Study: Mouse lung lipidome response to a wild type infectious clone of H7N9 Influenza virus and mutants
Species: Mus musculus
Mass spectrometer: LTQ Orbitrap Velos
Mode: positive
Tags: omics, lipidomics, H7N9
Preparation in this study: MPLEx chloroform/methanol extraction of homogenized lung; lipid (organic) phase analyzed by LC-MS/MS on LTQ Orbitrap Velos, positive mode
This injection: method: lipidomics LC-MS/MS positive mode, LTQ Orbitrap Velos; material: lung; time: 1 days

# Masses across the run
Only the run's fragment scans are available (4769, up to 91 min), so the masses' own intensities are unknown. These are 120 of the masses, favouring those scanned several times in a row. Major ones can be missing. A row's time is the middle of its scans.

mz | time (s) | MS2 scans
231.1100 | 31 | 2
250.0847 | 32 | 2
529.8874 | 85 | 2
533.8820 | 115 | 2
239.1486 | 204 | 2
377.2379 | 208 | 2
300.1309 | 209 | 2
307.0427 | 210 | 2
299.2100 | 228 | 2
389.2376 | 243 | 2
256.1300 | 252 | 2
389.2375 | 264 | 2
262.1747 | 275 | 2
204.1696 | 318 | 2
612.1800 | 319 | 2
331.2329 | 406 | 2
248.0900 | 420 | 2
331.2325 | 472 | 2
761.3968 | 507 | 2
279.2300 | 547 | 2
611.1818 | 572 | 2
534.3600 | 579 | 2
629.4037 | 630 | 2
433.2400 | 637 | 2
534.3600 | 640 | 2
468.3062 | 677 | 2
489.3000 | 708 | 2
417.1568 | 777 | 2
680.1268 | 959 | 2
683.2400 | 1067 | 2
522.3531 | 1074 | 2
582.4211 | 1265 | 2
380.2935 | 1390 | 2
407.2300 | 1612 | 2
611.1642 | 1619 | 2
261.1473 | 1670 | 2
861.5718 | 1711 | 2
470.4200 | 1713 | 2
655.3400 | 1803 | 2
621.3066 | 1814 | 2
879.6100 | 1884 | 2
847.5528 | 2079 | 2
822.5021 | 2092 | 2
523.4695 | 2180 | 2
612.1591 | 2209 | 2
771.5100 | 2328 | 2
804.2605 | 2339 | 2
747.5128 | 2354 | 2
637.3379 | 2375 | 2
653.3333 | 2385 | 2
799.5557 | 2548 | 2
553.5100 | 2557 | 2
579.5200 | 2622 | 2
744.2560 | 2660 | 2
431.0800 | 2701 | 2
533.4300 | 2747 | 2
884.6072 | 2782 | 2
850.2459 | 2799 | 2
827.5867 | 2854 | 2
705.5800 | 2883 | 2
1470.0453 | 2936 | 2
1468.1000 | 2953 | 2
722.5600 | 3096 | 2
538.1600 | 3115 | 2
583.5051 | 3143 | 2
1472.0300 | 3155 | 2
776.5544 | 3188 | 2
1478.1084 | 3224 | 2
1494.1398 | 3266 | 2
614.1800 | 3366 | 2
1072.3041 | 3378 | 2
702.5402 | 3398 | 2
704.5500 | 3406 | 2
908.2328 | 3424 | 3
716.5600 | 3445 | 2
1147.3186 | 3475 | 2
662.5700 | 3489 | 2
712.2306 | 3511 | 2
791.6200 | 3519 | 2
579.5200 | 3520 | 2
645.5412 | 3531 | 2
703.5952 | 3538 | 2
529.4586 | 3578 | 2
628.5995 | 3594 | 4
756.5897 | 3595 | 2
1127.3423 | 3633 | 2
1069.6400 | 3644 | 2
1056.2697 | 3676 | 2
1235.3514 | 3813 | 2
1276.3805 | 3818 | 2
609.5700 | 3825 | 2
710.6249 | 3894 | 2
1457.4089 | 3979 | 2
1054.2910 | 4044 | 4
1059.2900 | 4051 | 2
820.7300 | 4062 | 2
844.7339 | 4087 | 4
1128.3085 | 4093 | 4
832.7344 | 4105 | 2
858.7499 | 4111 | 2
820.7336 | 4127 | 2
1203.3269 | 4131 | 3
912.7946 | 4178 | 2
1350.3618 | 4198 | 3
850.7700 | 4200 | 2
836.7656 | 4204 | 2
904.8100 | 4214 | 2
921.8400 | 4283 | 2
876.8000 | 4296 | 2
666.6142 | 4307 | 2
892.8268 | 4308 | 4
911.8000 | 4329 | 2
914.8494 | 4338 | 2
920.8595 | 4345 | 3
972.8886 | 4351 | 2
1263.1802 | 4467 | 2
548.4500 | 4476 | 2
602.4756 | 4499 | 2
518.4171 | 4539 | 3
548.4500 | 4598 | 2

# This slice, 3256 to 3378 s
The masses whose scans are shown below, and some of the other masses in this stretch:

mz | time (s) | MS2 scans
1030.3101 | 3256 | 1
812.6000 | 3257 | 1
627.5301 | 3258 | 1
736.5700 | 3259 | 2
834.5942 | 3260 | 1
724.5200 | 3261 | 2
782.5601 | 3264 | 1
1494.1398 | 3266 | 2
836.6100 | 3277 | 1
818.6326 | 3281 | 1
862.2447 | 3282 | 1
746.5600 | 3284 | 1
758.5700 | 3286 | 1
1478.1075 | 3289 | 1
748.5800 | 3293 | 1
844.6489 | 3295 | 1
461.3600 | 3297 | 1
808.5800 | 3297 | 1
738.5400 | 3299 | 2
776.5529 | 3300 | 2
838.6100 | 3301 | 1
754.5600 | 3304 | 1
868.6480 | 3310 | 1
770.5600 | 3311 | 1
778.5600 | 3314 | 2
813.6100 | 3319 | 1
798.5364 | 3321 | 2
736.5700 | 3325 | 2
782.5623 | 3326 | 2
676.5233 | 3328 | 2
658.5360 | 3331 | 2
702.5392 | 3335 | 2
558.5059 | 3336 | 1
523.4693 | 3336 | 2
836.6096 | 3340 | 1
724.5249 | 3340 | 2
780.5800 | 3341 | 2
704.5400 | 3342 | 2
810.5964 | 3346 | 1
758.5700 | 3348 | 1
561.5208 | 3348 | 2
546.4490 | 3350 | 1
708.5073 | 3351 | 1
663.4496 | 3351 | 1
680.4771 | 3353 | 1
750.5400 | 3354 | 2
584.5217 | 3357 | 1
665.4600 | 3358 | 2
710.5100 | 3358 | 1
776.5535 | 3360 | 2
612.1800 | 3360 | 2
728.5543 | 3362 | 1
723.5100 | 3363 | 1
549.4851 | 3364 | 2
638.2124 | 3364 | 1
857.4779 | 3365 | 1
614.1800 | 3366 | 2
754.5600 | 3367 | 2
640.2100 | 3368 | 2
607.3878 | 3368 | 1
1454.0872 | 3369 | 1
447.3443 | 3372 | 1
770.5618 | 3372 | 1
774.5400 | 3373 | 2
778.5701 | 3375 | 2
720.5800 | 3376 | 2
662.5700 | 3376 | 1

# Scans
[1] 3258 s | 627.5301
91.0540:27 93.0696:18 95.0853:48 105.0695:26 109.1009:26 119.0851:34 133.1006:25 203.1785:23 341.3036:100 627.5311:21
Best ion formula, uncertain: C41H71O4+.
Peak formulas, by exact mass: m/z 627.5311 precursor; m/z 341.3036 C21H41O3+; m/z 203.1785 C15H23+; m/z 133.1006 C10H13+; m/z 119.0851 C9H11+; m/z 109.1009 C8H13+; m/z 105.0695 C8H9+; m/z 95.0853 C7H11+; m/z 93.0696 C7H9+; m/z 91.0540 C7H7+

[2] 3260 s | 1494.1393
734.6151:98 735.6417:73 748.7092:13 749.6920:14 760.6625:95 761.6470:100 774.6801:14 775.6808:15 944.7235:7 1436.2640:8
Best ion formula, uncertain: C80H164N2NaO16P2+. This ion alone may not settle the call. Much of the strong signal is not assigned to this ion.

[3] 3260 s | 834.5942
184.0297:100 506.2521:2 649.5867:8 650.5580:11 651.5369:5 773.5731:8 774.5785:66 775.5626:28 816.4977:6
Tentatively the lipid PC 40:6 (C48H84NO8P, [M+H]+). This scan alone may not settle the call.
Peak formulas, by exact mass: m/z 775.5626 C46H80O7P+ loss of C2H5NO; m/z 774.5785 C46H81NO6P+ loss of C2H4O2

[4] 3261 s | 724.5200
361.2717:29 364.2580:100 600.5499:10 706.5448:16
Composition C41H75NO7P+; not identified further. Likely class: Glycerophospholipids. This scan alone may not settle the call.
Peak formulas, by exact mass: m/z 364.2580 C18H39NO4P+; m/z 361.2717 C23H37O3+

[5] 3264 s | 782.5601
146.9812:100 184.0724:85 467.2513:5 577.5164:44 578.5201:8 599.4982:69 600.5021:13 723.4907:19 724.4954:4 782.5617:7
[M+Na]+ of PC 34:1, C42H82NO8P.
Peak formulas, by exact mass: m/z 782.5617 precursor; m/z 723.4907 C39H73NaO8P+ loss of C3H9N; m/z 467.2513 C23H41NaO6P+; m/z 146.9812 C2H5NaO4P+

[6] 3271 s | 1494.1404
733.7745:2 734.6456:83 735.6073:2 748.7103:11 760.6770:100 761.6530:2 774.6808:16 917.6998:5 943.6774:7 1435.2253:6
Best ion formula, uncertain: C80H164N2NaO16P2+. This ion alone may not settle the call. Much of the strong signal is not assigned to this ion.

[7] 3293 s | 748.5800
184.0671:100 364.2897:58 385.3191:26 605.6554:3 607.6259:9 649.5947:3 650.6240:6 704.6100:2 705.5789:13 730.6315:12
Best ion formula, uncertain: C41H83NO8P+. This scan alone may not settle the call. Much of the strong signal is not assigned to this ion.

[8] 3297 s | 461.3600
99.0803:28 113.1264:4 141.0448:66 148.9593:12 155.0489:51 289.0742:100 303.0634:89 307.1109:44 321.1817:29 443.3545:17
Best ion formula, uncertain: C29H49O4+. This scan alone may not settle the call. Much of the strong signal is not assigned to this ion.

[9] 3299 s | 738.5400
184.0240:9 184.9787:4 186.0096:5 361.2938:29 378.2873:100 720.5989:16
Best ion formula, uncertain: C42H77NO7P+. Likely class: Glycerophospholipids. This scan alone may not settle the call.

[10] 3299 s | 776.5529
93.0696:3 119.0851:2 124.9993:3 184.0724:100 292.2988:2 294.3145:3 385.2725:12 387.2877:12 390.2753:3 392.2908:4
Best ion formula, uncertain: C45H79NO7P+. Likely class: Glycerophospholipids.
Peak formulas, by exact mass: m/z 387.2877 C25H39O3+; m/z 385.2725 C25H37O3+; m/z 184.0724 C5H15NO4P+

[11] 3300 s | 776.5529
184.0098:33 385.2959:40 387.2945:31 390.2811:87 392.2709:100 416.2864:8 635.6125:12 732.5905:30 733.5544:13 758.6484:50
Best ion formula, uncertain: C45H79NO7P+.

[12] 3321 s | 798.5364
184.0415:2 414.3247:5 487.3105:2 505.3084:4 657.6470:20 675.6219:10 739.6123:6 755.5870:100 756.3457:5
Composition C45H78NNaO7P+; not identified further. This scan alone may not settle the call. Much of the strong signal is not assigned to this ion.

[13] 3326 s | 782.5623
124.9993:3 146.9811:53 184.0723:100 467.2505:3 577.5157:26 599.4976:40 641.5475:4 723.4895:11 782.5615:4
Composition C42H82NNaO8P+; not identified further. Likely class: Glycerophospholipids.
Peak formulas, by exact mass: m/z 782.5615 precursor; m/z 723.4895 C39H73NaO8P+ loss of C3H9N; m/z 599.4976 C37H68NaO4+; m/z 146.9811 C2H5NaO4P+

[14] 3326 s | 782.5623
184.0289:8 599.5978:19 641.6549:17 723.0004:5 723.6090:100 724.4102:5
Composition C42H82NNaO8P+; not identified further. This scan alone may not settle the call. Much of the strong signal is not assigned to this ion.

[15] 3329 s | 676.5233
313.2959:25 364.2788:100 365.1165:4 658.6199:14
Best ion formula, uncertain: C37H75NO7P+.

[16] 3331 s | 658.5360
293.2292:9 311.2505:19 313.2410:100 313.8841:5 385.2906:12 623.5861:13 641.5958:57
Composition C41H72NO5+; not identified further. This scan alone may not settle the call. Much of the strong signal is not assigned to this ion.

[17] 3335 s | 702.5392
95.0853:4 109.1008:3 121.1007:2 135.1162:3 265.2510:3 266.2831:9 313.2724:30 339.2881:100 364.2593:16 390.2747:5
C39H77NO7P+; most likely C39H76NO7P as [M+H]+. No structure assigned. Likely class: Glycerophospholipids.
Peak formulas, by exact mass: m/z 390.2747 C20H41NO4P+; m/z 364.2593 C18H39NO4P+; m/z 339.2881 C21H39O3+; m/z 313.2724 C19H37O3+; m/z 266.2831 C18H36N+

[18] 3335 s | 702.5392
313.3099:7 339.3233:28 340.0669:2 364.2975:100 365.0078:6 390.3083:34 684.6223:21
Composition C39H77NO7P+; not identified further. Likely class: Glycerophospholipids. This scan alone may not settle the call.
Peak formulas, by exact mass: m/z 339.3233 C22H43O2+; m/z 313.3099 C20H41O2+

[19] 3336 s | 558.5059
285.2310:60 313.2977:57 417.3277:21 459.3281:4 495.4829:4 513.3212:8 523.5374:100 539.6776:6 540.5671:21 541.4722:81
Best ion formula, uncertain: C33H68NO5+. This scan alone may not settle the call.

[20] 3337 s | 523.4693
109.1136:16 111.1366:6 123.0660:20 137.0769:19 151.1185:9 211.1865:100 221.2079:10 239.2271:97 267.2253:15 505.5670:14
Composition C33H63O4+; not identified further. This scan alone may not settle the call. Much of the strong signal is not assigned to this ion.

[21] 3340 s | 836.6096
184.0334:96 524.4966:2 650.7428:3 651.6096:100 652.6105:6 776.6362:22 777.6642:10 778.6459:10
Best ion formula, uncertain: C48H87NO8P+. This scan alone may not settle the call.

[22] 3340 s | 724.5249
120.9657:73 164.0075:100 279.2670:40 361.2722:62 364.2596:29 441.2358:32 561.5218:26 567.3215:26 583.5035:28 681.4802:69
Composition C39H76NNaO7P+; not identified further. Likely class: Glycerophospholipids.
Peak formulas, by exact mass: m/z 681.4802 C37H71NaO7P+ loss of C2H5N; m/z 583.5035 C37H68NaO3+; m/z 441.2358 C21H39NaO6P+; m/z 361.2722 C23H37O3+; m/z 279.2670 C19H35O+; m/z 164.0075 C2H8NNaO4P+

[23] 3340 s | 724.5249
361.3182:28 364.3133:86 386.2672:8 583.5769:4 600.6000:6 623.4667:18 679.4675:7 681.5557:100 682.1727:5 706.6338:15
Composition C39H76NNaO7P+; not identified further. This scan alone may not settle the call.

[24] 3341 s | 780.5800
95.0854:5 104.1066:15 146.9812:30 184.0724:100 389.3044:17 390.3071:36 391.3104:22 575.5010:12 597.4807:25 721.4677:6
Fragments with one fitting formula: 104.1066 C5H14NO+, 95.0854 C7H11+. No formula scored well. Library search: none.

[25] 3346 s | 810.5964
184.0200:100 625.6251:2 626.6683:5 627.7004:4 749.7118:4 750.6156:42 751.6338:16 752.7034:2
Best ion formula, uncertain: C46H85NO8P+.

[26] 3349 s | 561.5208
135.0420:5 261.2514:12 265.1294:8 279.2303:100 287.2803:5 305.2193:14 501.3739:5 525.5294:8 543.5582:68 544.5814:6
C37H69O3+; most likely C37H68O3 as [M+H]+. No structure assigned. This scan alone may not settle the call.
Peak formulas, by exact mass: m/z 279.2303 C18H31O2+

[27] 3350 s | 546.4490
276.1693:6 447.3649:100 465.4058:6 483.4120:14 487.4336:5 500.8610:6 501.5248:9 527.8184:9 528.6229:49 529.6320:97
Best ion formula, uncertain: C34H60NO4+.

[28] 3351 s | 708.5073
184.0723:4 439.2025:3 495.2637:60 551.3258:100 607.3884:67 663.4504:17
Mass differences fit C2H7N to 663.4504. Formula candidates: C44H71NO4P+, score 0.09. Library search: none.

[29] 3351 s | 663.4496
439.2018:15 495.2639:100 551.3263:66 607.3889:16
[M+H]+ of C42H63O4P, probably Tris(2,4-di-tert-butylphenyl)phosphate, CC(C)(C)c1ccc(OP(=O)(Oc2ccc(C(C)(C)C)cc2C(C)(C)C)Oc2ccc(C(C)(C)C)cc2C(C)(C)C)c(C(C)(C)C)c1. Likely class: Organic phosphoric acids and derivatives.
Peak formulas, by exact mass: m/z 607.3889 C38H56O4P+ loss of C4H8; m/z 551.3263 C34H48O4P+; m/z 495.2639 C30H40O4P+; m/z 439.2018 C26H32O4P+
Possible structures for C42H63O4P [M+H]+ (probability): 80% Tris(2,4-di-tert-butylphenyl)phosphate, CC(C)(C)c1ccc(OP(=O)(Oc2ccc(C(C)(C)C)cc2C(C)(C)C)Oc2ccc(C(C)(C)C)cc2C(C)(C)C)c(C(C)(C)C)c1; 4% tris(3,5-ditert-butylphenyl) phosphate, CC(C)(C)c1cc(OP(=O)(Oc2cc(C(C)(C)C)cc(C(C)(C)C)c2)Oc2cc(C(C)(C)C)cc(C(C)(C)C)c2)cc(C(C)(C)C)c1; 16% not listed

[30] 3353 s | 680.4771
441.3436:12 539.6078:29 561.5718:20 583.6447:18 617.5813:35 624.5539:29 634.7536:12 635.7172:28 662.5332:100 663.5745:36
Best ion formula, uncertain: C42H67NO4P+. This ion alone may not settle the call. Much of the strong signal is not assigned to this ion.

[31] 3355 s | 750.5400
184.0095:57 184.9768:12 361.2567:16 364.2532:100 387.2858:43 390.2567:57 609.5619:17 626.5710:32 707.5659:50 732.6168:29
Best ion formula, uncertain: C43H77NO7P+.

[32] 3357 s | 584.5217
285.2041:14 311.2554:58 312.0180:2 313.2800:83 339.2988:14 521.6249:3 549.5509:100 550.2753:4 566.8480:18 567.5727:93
Best ion formula, uncertain: C35H70NO5+. Much of the strong signal is not assigned to this ion.

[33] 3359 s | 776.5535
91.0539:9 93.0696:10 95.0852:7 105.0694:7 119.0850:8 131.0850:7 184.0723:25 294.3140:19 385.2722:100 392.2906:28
Composition C45H79NO7P+; not identified further. Likely class: Glycerophospholipids.
Peak formulas, by exact mass: m/z 392.2906 C20H43NO4P+; m/z 385.2722 C25H37O3+; m/z 294.3140 C20H40N+; m/z 184.0723 C5H15NO4P+; m/z 131.0850 C10H11+; m/z 119.0850 C9H11+; m/z 105.0694 C8H9+; m/z 95.0852 C7H11+; m/z 93.0696 C7H9+; m/z 91.0539 C7H7+

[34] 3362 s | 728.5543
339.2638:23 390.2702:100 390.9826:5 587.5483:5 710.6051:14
Best ion formula, uncertain: C41H79NO7P+. This scan alone may not settle the call.

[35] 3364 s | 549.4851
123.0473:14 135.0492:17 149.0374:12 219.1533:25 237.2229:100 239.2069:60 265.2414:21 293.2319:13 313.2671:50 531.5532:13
Composition C35H65O4+; not identified further. This scan alone may not settle the call.

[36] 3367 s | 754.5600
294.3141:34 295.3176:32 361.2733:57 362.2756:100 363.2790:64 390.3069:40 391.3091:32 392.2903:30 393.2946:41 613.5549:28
No formula scored well. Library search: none.

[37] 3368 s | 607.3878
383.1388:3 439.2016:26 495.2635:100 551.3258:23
C38H56O4P+; most likely C38H55O4P as [M+H]+. No structure assigned.
Peak formulas, by exact mass: m/z 551.3258 C34H48O4P+ loss of C4H8; m/z 495.2635 C30H40O4P+; m/z 439.2016 C26H32O4P+
Possible structures for C38H55O4P [M+H]+ (probability): 16% CC(C)(C)c1ccc(OP(=O)(Oc2ccc(C(C)(C)C)cc2C(C)(C)C)Oc2ccc(C(C)(C)C)cc2C(C)(C)C)cc1 (in silico); 4% (2-tert-butylphenyl) bis(2,4-ditert-butylphenyl) phosphate, CC(C)(C)c1ccc(OP(=O)(Oc2ccccc2C(C)(C)C)Oc2ccc(C(C)(C)C)cc2C(C)(C)C)c(C(C)(C)C)c1; 80% not listed

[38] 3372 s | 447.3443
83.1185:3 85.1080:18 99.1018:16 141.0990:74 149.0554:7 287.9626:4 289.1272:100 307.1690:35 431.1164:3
Best ion formula, uncertain: C28H47O4+. Much of the strong signal is not assigned to this ion.

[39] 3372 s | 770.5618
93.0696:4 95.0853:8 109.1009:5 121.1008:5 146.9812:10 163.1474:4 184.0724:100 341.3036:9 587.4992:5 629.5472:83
Mass differences fit C2H8NO4P to 629.5472. Fragments with one fitting formula: 109.1009 C8H13+, 95.0853 C7H11+. No formula scored well. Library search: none.

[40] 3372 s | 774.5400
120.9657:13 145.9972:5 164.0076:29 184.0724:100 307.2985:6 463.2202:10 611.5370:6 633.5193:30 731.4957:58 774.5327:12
Formula only (level 4): ion C45H77NO7P+; adduct uncertain.
Peak formulas, by exact mass: m/z 774.5327 precursor; m/z 731.4957 C43H72O7P+ loss of C2H5N; m/z 611.5370 C41H71O3+; m/z 463.2202 C25H36O6P+; m/z 307.2985 C21H39O+; m/z 184.0724 C5H15NO4P+

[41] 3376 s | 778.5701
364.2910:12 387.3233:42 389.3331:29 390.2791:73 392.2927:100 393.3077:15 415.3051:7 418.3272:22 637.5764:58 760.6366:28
Best ion formula, uncertain: C45H81NO7P+. Likely class: Glycerophospholipids.
Peak formulas, by exact mass: m/z 390.2791 C27H36NO+; m/z 387.3233 C26H43O2+

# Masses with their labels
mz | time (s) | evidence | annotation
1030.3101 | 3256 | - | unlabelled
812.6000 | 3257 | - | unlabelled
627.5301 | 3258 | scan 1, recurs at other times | tentatively C41H71O4+ (perhaps background, or a peak's tail)
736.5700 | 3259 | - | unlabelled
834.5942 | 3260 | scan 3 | tentatively PC 40:6, C48H84NO8P [M+H]+
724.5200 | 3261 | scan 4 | probably C41H75NO7P+
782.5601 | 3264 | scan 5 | PC 34:1, C42H82NO8P [M+Na]+
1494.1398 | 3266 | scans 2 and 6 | tentatively C80H164N2NaO16P2+ (the spectrum may be mixed)
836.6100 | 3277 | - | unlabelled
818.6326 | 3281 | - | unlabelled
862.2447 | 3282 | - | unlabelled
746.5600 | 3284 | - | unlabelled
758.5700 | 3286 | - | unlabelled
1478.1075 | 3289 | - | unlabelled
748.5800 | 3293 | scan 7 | tentatively C41H83NO8P+ (the spectrum may be mixed)
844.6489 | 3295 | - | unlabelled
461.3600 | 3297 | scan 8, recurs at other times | tentatively C29H49O4+ (the spectrum may be mixed) (perhaps background, or a peak's tail)
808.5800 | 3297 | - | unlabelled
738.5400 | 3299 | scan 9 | tentatively C42H77NO7P+
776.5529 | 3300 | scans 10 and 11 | tentatively C45H79NO7P+
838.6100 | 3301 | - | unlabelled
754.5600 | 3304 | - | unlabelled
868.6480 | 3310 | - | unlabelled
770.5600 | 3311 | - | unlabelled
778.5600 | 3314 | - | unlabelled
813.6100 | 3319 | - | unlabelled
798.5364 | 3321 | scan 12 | probably C45H78NNaO7P+ (the spectrum may be mixed)
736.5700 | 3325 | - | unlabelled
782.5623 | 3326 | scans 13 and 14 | C42H82NNaO8P+
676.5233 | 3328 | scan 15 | tentatively C37H75NO7P+
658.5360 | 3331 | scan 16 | probably C41H72NO5+ (the spectrum may be mixed)
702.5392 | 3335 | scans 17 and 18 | probably C39H76NO7P [M+H]+
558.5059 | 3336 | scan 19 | tentatively C33H68NO5+
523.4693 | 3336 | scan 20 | probably C33H63O4+ (the spectrum may be mixed)
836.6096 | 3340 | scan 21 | tentatively C48H87NO8P+
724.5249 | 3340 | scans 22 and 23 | C39H76NNaO7P+
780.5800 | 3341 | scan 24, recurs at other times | unlabelled (perhaps background, or a peak's tail)
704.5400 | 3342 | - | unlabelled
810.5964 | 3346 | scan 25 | tentatively C46H85NO8P+
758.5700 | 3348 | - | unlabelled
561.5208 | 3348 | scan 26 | probably C37H68O3 [M+H]+
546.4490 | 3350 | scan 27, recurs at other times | tentatively C34H60NO4+ (perhaps background, or a peak's tail)
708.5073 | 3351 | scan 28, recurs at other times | unlabelled (perhaps background, or a peak's tail)
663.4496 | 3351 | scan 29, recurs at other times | likely Tris(2,4-di-tert-butylphenyl)phosphate, C42H63O4P [M+H]+, usually a lab contaminant (perhaps background, or a peak's tail)
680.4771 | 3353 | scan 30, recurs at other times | tentatively C42H67NO4P+ (the spectrum may be mixed) (perhaps background, or a peak's tail)
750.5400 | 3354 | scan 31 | tentatively C43H77NO7P+
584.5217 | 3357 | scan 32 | tentatively C35H70NO5+ (the spectrum may be mixed)
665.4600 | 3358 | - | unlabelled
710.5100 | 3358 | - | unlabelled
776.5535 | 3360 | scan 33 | C45H79NO7P+
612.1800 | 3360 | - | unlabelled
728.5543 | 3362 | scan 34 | tentatively C41H79NO7P+
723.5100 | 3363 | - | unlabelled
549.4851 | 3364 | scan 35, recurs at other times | probably C35H65O4+ (perhaps background, or a peak's tail)
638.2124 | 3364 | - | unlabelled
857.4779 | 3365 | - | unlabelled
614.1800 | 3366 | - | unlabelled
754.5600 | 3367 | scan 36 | unlabelled
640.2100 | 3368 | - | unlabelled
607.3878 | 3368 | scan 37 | probably C38H55O4P [M+H]+
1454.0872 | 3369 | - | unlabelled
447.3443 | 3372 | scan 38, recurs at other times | tentatively C28H47O4+ (the spectrum may be mixed) (perhaps background, or a peak's tail)
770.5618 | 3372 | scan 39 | unlabelled
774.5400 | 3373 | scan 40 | C45H77NO7P+
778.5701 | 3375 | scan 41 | tentatively C45H81NO7P+
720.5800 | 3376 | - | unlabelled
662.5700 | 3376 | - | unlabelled